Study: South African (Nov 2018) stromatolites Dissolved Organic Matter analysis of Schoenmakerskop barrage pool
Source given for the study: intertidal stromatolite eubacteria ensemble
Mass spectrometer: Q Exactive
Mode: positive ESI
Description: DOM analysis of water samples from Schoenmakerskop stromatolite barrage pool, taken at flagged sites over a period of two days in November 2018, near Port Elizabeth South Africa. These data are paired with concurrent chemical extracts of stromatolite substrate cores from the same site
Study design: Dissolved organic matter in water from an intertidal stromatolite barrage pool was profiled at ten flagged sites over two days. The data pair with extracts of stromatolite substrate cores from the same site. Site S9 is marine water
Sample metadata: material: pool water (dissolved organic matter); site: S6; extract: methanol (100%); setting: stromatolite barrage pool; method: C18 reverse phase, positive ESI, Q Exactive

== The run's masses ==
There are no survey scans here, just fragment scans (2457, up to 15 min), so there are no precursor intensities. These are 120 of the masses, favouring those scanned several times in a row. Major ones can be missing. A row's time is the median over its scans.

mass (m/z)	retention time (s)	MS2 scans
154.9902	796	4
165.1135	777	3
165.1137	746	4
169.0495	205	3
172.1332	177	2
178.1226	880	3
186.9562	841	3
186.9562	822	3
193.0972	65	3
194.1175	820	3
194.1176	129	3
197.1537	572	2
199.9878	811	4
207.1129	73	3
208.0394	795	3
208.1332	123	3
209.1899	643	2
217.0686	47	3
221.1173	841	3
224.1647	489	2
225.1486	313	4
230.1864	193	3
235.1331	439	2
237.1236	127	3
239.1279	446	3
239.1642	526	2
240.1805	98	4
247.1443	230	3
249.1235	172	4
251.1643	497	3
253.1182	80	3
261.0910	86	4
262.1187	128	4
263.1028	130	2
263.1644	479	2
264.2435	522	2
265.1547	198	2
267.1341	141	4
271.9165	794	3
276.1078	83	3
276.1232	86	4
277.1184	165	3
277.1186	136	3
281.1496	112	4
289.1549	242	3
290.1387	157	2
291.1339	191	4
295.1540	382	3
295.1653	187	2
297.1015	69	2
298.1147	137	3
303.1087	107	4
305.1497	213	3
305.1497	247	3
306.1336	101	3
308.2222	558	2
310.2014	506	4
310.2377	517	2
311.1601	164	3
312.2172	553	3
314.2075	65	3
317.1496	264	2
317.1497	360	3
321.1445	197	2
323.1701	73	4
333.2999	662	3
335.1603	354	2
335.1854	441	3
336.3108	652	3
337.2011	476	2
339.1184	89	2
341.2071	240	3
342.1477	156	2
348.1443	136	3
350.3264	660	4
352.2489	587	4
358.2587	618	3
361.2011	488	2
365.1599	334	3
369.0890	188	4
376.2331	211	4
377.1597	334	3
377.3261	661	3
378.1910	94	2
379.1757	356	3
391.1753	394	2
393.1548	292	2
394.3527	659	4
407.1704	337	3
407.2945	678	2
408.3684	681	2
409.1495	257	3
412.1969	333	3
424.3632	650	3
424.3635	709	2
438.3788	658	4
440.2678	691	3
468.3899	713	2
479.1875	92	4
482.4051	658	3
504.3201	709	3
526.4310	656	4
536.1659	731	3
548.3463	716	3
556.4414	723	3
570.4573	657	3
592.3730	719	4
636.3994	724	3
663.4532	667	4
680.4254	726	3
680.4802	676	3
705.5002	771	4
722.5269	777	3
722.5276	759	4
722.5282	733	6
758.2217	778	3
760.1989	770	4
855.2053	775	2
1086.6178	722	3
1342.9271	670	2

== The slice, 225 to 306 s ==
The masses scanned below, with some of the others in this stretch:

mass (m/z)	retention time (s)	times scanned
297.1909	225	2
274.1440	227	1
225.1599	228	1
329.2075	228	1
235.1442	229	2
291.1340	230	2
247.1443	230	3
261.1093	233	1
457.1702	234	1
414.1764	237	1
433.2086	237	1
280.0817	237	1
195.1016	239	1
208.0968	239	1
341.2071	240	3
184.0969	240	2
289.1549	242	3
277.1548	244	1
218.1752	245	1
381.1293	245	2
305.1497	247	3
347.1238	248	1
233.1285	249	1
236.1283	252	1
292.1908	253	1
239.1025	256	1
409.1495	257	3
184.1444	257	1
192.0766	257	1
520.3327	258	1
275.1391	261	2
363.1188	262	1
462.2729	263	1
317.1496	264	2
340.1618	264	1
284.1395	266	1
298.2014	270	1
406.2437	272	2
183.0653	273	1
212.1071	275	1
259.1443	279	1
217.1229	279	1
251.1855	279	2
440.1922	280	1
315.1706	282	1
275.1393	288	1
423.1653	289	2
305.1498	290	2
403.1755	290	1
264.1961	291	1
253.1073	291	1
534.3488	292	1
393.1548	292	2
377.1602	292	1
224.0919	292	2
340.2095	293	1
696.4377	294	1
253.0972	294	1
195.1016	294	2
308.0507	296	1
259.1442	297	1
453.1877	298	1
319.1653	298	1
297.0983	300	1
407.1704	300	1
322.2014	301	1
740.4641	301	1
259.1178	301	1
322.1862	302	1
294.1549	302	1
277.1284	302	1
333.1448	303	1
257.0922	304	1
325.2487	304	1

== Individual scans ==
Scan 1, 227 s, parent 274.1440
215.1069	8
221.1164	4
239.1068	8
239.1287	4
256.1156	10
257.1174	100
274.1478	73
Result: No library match. Ranked ion formulas (unconfirmed): C16H20NO3+, score 0.94. Top candidate: [M+H]+ of C16H19NO3. Assuming C16H20NO3+: fragments: 257.1174 C16H17O3+, 239.1068 C16H15O2+, 221.1164 C13H17O3+, 215.1069 C14H15O2+. Neutral losses: NH3 to 257.1174.

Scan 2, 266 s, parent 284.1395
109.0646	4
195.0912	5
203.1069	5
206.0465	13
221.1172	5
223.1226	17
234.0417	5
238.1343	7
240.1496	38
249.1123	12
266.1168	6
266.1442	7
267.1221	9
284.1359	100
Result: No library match. Formula: undetermined. Neutral losses: CO2 to 240.1496, CH2O2 to 238.1343. By mass alone: 109.0646 C7H9O+.

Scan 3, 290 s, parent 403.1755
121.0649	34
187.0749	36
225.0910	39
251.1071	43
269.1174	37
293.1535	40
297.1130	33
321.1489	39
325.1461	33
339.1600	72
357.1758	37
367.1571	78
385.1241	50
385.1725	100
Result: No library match. Formula: undetermined. Neutral losses: CH2O2 + H2O to 339.1600. By mass alone: 121.0649 C8H9O+.

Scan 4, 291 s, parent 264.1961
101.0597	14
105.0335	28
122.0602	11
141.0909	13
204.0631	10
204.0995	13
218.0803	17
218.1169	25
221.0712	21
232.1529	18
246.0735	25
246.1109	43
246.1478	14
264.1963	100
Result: Tentative composition C16H26NO2+. A better scan would help confirm this.

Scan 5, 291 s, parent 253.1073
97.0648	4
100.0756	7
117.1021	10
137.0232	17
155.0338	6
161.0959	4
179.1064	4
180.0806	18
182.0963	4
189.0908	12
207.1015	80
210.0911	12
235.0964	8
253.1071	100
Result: Likely formula C13H16O5 ([M+H]+, ion C13H17O5+).
Annotated peaks:
97.0648 = C6H9O+ (C7H8O4 lost)
137.0232 = C7H5O3+ (C6H12O2 lost)
155.0338 = C7H7O4+ (C6H10O lost)
161.0959 = C11H13O+ (C2H4O4 lost)
179.1064 = C11H15O2+ (C2H2O3 lost)
189.0908 = C12H13O2+ (CH2O2 + H2O lost)
207.1015 = C12H15O3+ (CH2O2 lost)
235.0964 = C13H15O4+ (H2O lost)
253.1071 = precursor

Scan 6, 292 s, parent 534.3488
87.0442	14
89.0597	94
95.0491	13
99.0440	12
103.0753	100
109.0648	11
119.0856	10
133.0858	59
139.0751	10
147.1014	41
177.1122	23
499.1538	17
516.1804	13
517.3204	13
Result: [M+NH4]+ of C23H48O12; best candidate, uncertain: COCCOCCOCCOCCOCCOCCOCCOCCOCCOCCOCCO.
Annotated peaks:
87.0442 = C4H7O2+
89.0597 = C4H9O2+
95.0491 = C6H7O+
99.0440 = C5H7O2+
103.0753 = C5H11O2+
109.0648 = C7H9O+
119.0856 = C9H11+
133.0858 = C6H13O3+
139.0751 = C8H11O2+
147.1014 = C7H15O3+
177.1122 = C8H17O4+
517.3204 = C23H49O12+ (NH3 lost)
Ranked candidates for C23H48O12 [M+NH4]+:
COCCOCCOCCOCCOCCOCCOCCOCCOCCOCCOCCO 70%
something else 30%

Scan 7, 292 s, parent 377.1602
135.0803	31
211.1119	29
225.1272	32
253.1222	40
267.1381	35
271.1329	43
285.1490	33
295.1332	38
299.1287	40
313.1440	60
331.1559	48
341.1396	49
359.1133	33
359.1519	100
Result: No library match. Formula: undetermined. Neutral losses: 2 H2O to 341.1396, CH2O2 + H2O to 313.1440.

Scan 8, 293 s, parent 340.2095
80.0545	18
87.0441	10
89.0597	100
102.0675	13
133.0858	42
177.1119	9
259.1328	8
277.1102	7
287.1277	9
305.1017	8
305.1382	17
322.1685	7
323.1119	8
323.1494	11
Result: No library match. Formula: undetermined. By mass alone: 133.0858 C6H13O3+, 89.0597 C4H9O2+, 87.0441 C4H7O2+. Commonly read as 133.0858 (polyethylene glycol unit), 89.0597 (polyethylene glycol unit), though other structures fit.

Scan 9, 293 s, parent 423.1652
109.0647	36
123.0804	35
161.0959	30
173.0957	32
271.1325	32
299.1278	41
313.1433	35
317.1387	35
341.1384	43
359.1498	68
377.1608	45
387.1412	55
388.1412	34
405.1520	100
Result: Likely formula C21H26O9 ([M+H]+, ion C21H27O9+). Likely class: Prenol lipids.
Annotated peaks:
109.0647 = C7H9O+
161.0959 = C11H13O+
173.0957 = C12H13O+
271.1325 = C17H19O3+ (C4H8O6 lost)
299.1278 = C18H19O4+ (C3H8O5 lost)
313.1433 = C19H21O4+ (C2H6O5 lost)
317.1387 = C18H21O5+ (C3H6O4 lost)
341.1384 = C20H21O5+
359.1498 = C20H23O6+ (CH2O2 + H2O lost)

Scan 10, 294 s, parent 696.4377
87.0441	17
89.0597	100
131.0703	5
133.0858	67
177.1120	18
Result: Likely HO-PEG15-OH, OCCOCCOCCOCCOCCOCCOCCOCCOCCOCCOCCOCCOCCOCCOCCO (C30H62O16, [M+NH4]+).
Annotated peaks:
87.0441 = C4H7O2+
89.0597 = C4H9O2+ (*CCOCCO)
131.0703 = C6H11O3+
133.0858 = C6H13O3+ (*CCOCCOCCO)
177.1120 = C8H17O4+ (*CCOCCOCCOCCO)
Ranked candidates for C30H62O16 [M+NH4]+:
HO-PEG15-OH, OCCOCCOCCOCCOCCOCCOCCOCCOCCOCCOCCOCCOCCOCCOCCO 89%
something else 11%

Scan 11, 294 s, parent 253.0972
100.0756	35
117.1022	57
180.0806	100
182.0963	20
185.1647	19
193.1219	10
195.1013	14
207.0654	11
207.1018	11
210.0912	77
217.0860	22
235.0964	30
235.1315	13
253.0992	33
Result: Likely formula C15H12N2O2 ([M+H]+, ion C15H13N2O2+).

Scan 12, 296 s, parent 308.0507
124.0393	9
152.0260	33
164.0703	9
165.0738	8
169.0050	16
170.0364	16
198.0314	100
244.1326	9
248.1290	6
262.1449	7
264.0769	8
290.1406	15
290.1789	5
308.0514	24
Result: Likely Clopidogrel carboxylic acid, O=C(O)C(c1ccccc1Cl)N1CCc2sccc2C1 (C15H14ClNO2S, [M+H]+).
Annotated peaks:
124.0393 = C6H6NO2+ (C9H9ClS lost)
152.0260 = C8H7ClN+ (C7H8O2S lost)
164.0703 = C9H10NO2+ (C6H5ClS lost)
165.0738 = C10H13S+ (C5H2ClNO2 lost)
169.0050 = C8H6ClO2+ (*C(C(=O)O)c1ccccc1Cl)
170.0364 = C8H9ClNO+ (C7H6OS lost)
198.0314 = C9H9ClNO2+ (C6H6S lost)
308.0514 = precursor
Ranked candidates for C15H14ClNO2S [M+H]+:
Clopidogrel carboxylic acid, O=C(O)C(c1ccccc1Cl)N1CCc2sccc2C1 82%
something else 18%

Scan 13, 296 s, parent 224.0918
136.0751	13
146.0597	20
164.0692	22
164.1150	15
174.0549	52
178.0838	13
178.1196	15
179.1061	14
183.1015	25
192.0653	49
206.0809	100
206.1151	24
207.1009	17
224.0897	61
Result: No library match. Ranked ion formulas (unconfirmed): C11H14NO4+, score 0.91. Top candidate: [M+H]+ of C11H13NO4. Assuming C11H14NO4+: fragments: 206.0809 C11H12NO3+, 192.0653 C10H10NO3+, 174.0549 C10H8NO2+, 146.0597 C9H8NO+, 136.0751 C8H10NO+. Neutral losses: H2O to 206.0809, CH4O to 192.0653.

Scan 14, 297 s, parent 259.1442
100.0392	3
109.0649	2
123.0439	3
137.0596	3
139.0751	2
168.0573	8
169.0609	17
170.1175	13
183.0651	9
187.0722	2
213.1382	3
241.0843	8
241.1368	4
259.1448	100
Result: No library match. Formula: undetermined. Neutral losses: CH2O2 to 213.1382. By mass alone: 137.0596 C8H9O2+, 123.0439 C7H7O2+, 109.0649 C7H9O+, 100.0392 C4H6NO2+.

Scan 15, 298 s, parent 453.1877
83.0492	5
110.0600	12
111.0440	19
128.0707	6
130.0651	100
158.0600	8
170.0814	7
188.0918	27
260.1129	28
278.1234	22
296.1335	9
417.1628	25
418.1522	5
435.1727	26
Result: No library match. Ranked ion formulas (unconfirmed): C21H29N2O9+, score 0.23. By mass alone: 170.0814 C8H12NO3+, 130.0651 C9H8N+, 128.0707 C6H10NO2+, 111.0440 C6H7O2+, 110.0600 C6H8NO+, 83.0492 C5H7O+. Commonly read as 130.0651 (indole methylene), though other structures fit.

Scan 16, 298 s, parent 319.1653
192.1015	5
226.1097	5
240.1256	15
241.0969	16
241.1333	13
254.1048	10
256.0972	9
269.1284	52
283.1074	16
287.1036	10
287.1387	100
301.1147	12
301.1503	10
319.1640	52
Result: Tentative composition C17H23N2O4+.
Annotated peaks:
192.1015 = C11H14NO2+ (C6H9NO2 lost)
240.1256 = C15H16N2O+•
241.0969 = C14H13N2O2+
241.1333 = C15H17N2O+ (C2H6O3 lost)
256.0972 = C15H14NO3+
269.1284 = C16H17N2O2+
287.1387 = C16H19N2O3+ (CH4O lost)
319.1640 = precursor

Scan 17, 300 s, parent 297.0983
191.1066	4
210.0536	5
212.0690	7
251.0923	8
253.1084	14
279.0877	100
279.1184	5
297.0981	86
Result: [M+H]+ of C15H12N4O3; best candidate, uncertain: 4-Carboxynevirapine, O=C1Nc2c(C(=O)O)ccnc2N(C2CC2)c2ncccc21.
Annotated peaks:
251.0923 = C14H11N4O+ (CH2O2 lost)
253.1084 = C14H13N4O+ (CO2 lost)
279.0877 = C15H11N4O2+ (H2O lost)
297.0981 = precursor
Ranked candidates for C15H12N4O3 [M+H]+:
4-Carboxynevirapine, O=C1Nc2c(C(=O)O)ccnc2N(C2CC2)c2ncccc21 56%
something else 44%

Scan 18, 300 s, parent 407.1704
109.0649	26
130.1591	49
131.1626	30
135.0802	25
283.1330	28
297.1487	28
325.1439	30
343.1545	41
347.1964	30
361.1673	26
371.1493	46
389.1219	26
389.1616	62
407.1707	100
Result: Tentative composition C21H27O8+.
Annotated peaks:
109.0649 = C7H9O+
283.1330 = C18H19O3+ (C3H8O5 lost)
297.1487 = C19H21O3+ (C2H6O5 lost)
325.1439 = C20H21O4+
343.1545 = C20H23O5+ (CH2O2 + H2O lost)
371.1493 = C21H23O6+ (2 H2O lost)
407.1707 = precursor

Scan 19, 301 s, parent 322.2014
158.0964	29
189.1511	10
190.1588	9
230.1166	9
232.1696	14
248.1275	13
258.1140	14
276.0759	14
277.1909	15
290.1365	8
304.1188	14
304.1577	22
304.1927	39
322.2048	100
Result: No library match. Formula: undetermined. Neutral losses: C5H8O4 to 190.1588. By mass alone: 158.0964 C11H12N+.

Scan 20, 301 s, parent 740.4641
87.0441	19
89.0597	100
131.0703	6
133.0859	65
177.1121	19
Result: Likely HO-PEG16-OH, OCCOCCOCCOCCOCCOCCOCCOCCOCCOCCOCCOCCOCCOCCOCCOCCO (C32H66O17, [M+NH4]+).
Annotated peaks:
87.0441 = C4H7O2+
89.0597 = C4H9O2+ (*CCOCCO)
131.0703 = C6H11O3+
133.0859 = C6H13O3+ (*CCOCCOCCO)
177.1121 = C8H17O4+ (*CCOCCOCCOCCO)
Ranked candidates for C32H66O17 [M+NH4]+:
HO-PEG16-OH, OCCOCCOCCOCCOCCOCCOCCOCCOCCOCCOCCOCCOCCOCCOCCOCCO 84%
something else 16%

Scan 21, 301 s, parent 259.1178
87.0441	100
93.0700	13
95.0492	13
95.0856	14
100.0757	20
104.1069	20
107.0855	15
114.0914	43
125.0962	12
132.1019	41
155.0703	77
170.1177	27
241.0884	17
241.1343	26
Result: Tentative composition C12H19O6+.
Annotated peaks:
87.0441 = C4H7O2+ (C8H12O4 lost)
93.0700 = C7H9+ (C5H10O6 lost)
95.0492 = C6H7O+ (C6H12O5 lost)
95.0856 = C7H11+ (C5H8O6 lost)
107.0855 = C8H11+ (C4H8O6 lost)
125.0962 = C8H13O+ (C4H6O5 lost)
155.0703 = C8H11O3+ (C4H8O3 lost)
Ranked candidates for C12H18O6 [M+H]+:
4,8,12-trimethyl-1,5,9-trioxacyclododecane-2,6,10-trione, CC1CC(=O)OC(C)CC(=O)OC(C)CC(=O)O1 10%
CC(=O)C1(C)CC2(O)OC(C)(C(C)=O)OC2(C)O1 9%
something else 81%

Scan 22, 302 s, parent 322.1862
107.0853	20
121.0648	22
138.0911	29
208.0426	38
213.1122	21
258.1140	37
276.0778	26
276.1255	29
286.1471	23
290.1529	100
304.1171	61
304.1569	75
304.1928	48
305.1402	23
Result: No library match. Formula: undetermined. By mass alone: 121.0648 C8H9O+, 107.0853 C8H11+.

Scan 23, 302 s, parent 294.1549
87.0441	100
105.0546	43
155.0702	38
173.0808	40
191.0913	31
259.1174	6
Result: [M+NH4]+ of C12H20O7; best candidate, uncertain: 3R-[3R-(3R-Hydroxybutyryloxy)-butyryloxy)buteric acid, CC(O)CC(=O)OC(C)CC(=O)OC(C)CC(=O)O. Likely class: Carboxylic acids and derivatives.
Annotated peaks:
87.0441 = C4H7O2+
105.0546 = C4H9O3+ (C8H15NO4 lost)
155.0702 = C8H11O3+
173.0808 = C8H13O4+ (C4H11NO3 lost)
191.0913 = C8H15O5+ (C4H9NO2 lost)
259.1174 = C12H19O6+ (H2O + NH3 lost)
Ranked candidates for C12H20O7 [M+NH4]+:
3R-[3R-(3R-Hydroxybutyryloxy)-butyryloxy)buteric acid, CC(O)CC(=O)OC(C)CC(=O)OC(C)CC(=O)O 70%
something else 30%

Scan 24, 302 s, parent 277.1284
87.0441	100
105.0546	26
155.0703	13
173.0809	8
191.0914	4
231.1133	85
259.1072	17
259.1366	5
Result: Appears at about the same time as scan 23, and together they fit one molecule, C12H20O7, as [M+NH4]+ there and [M+H]+ here. [M+H]+ of C12H20O7; a weak lead is 3R-[3R-(3R-Hydroxybutyryloxy)-butyryloxy)buteric acid, CC(O)CC(=O)OC(C)CC(=O)OC(C)CC(=O)O or something close to it.
Annotated peaks:
87.0441 = C4H7O2+ (C8H14O5 lost)
105.0546 = C4H9O3+ (C8H12O4 lost)
155.0703 = C8H11O3+ (C4H10O4 lost)
173.0809 = C8H13O4+ (C4H8O3 lost)
191.0914 = C8H15O5+ (C4H6O2 lost)
Ranked candidates for C12H20O7 [M+H]+:
3R-[3R-(3R-Hydroxybutyryloxy)-butyryloxy)buteric acid, CC(O)CC(=O)OC(C)CC(=O)OC(C)CC(=O)O 37%
something else 63%

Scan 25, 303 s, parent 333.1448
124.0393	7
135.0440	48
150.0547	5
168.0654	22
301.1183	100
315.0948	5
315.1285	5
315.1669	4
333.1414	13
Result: Tentative composition C17H21N2O5+.
Annotated peaks:
124.0393 = C6H6NO2+
135.0440 = C8H7O2+ (C9H14N2O3 lost)
150.0547 = C8H8NO2+ (C9H13NO3 lost)
168.0654 = C8H10NO3+ (C9H11NO2 lost)
301.1183 = C16H17N2O4+ (CH4O lost)
333.1414 = precursor

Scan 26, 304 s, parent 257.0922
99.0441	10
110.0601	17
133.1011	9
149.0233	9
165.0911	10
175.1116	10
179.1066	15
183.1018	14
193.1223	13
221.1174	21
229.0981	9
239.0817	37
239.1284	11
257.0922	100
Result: Likely formula C14H12N2O3 ([M+H]+, ion C14H13N2O3+).

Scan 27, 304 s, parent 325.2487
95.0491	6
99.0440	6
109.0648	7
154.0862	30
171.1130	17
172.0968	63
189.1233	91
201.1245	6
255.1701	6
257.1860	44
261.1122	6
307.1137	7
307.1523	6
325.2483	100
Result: Likely formula C18H32N2O3 ([M+H]+, ion C18H33N2O3+).
Annotated peaks:
95.0491 = C6H7O+
99.0440 = C5H7O2+
109.0648 = C7H9O+
154.0862 = C8H12NO2+ (C10H21NO lost)
171.1130 = C8H15N2O2+ (C10H18O lost)
172.0968 = C8H14NO3+ (C10H19N lost)
189.1233 = C8H17N2O3+ (C10H16 lost)
255.1701 = C13H23N2O3+ (C5H10 lost)
257.1860 = C13H25N2O3+ (C5H8 lost)
325.2483 = precursor

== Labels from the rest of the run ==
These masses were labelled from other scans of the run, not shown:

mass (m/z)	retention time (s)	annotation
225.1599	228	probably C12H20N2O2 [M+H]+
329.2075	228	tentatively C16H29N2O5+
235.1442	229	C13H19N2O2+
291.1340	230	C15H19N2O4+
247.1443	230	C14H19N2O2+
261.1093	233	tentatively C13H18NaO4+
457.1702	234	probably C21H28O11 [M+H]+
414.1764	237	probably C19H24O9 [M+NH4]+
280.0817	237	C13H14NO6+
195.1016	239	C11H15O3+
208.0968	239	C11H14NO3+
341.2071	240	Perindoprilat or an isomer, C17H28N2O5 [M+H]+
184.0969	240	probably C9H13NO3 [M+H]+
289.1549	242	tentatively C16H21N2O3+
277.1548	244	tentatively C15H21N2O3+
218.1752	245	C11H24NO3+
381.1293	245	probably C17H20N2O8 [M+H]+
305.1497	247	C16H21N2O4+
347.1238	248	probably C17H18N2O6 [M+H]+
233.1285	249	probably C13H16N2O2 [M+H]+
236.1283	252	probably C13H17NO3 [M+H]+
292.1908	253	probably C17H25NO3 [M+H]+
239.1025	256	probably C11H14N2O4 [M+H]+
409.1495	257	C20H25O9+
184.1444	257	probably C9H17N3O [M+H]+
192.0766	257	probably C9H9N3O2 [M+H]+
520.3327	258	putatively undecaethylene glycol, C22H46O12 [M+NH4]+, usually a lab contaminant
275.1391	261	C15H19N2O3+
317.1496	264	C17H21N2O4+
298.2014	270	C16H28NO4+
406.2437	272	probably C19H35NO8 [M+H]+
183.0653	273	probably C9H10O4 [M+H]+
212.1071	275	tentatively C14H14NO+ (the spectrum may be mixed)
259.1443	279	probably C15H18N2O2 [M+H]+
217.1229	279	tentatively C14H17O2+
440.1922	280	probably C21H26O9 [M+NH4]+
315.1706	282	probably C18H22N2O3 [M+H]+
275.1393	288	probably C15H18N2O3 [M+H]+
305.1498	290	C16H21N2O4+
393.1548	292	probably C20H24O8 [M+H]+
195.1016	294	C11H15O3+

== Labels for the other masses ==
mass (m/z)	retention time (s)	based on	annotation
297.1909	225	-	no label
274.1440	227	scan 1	no label
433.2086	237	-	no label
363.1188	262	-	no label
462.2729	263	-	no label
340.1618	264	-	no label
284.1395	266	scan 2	no label
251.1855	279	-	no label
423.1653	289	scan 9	probably C21H26O9 [M+H]+
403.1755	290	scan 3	no label
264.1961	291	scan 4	tentatively C16H26NO2+
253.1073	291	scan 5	probably C13H16O5 [M+H]+
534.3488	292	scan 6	tentatively COCCOCCOCCOCCOCCOCCOCCOCCOCCOCCOCCO, C23H48O12 [M+NH4]+, usually a lab contaminant
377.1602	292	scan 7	no label
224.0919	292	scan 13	no label
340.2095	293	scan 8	no label
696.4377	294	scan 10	likely HO-PEG15-OH, C30H62O16 [M+NH4]+, usually a lab contaminant
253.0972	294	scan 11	probably C15H12N2O2 [M+H]+
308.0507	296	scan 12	likely Clopidogrel carboxylic acid, C15H14ClNO2S [M+H]+
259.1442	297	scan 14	no label
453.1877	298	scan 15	no label
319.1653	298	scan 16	tentatively C17H23N2O4+
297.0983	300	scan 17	tentatively 4-Carboxynevirapine, C15H12N4O3 [M+H]+
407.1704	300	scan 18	tentatively C21H27O8+
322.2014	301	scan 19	no label
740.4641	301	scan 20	likely HO-PEG16-OH, C32H66O17 [M+NH4]+, usually a lab contaminant
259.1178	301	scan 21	tentatively C12H19O6+
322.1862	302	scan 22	no label
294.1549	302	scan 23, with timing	probably [M+NH4]+ of the molecule that gives 277.1284 (C12H20O7)
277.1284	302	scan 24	tentatively 3R-[3R-(3R-Hydroxybutyryloxy)-butyryloxy)buteric acid or an isomer, C12H20O7 [M+H]+
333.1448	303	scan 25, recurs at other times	tentatively C17H21N2O5+ (perhaps background, or a peak's tail)
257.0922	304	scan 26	probably C14H12N2O3 [M+H]+
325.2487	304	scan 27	probably C18H32N2O3 [M+H]+

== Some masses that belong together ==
- At 302 s, 2 masses probably come from one molecule, tentatively 3R-[3R-(3R-Hydroxybutyryloxy)-butyryloxy)buteric acid or an isomer (C12H20O7): 277.1284 [M+H]+ and 294.1549 [M+NH4]+.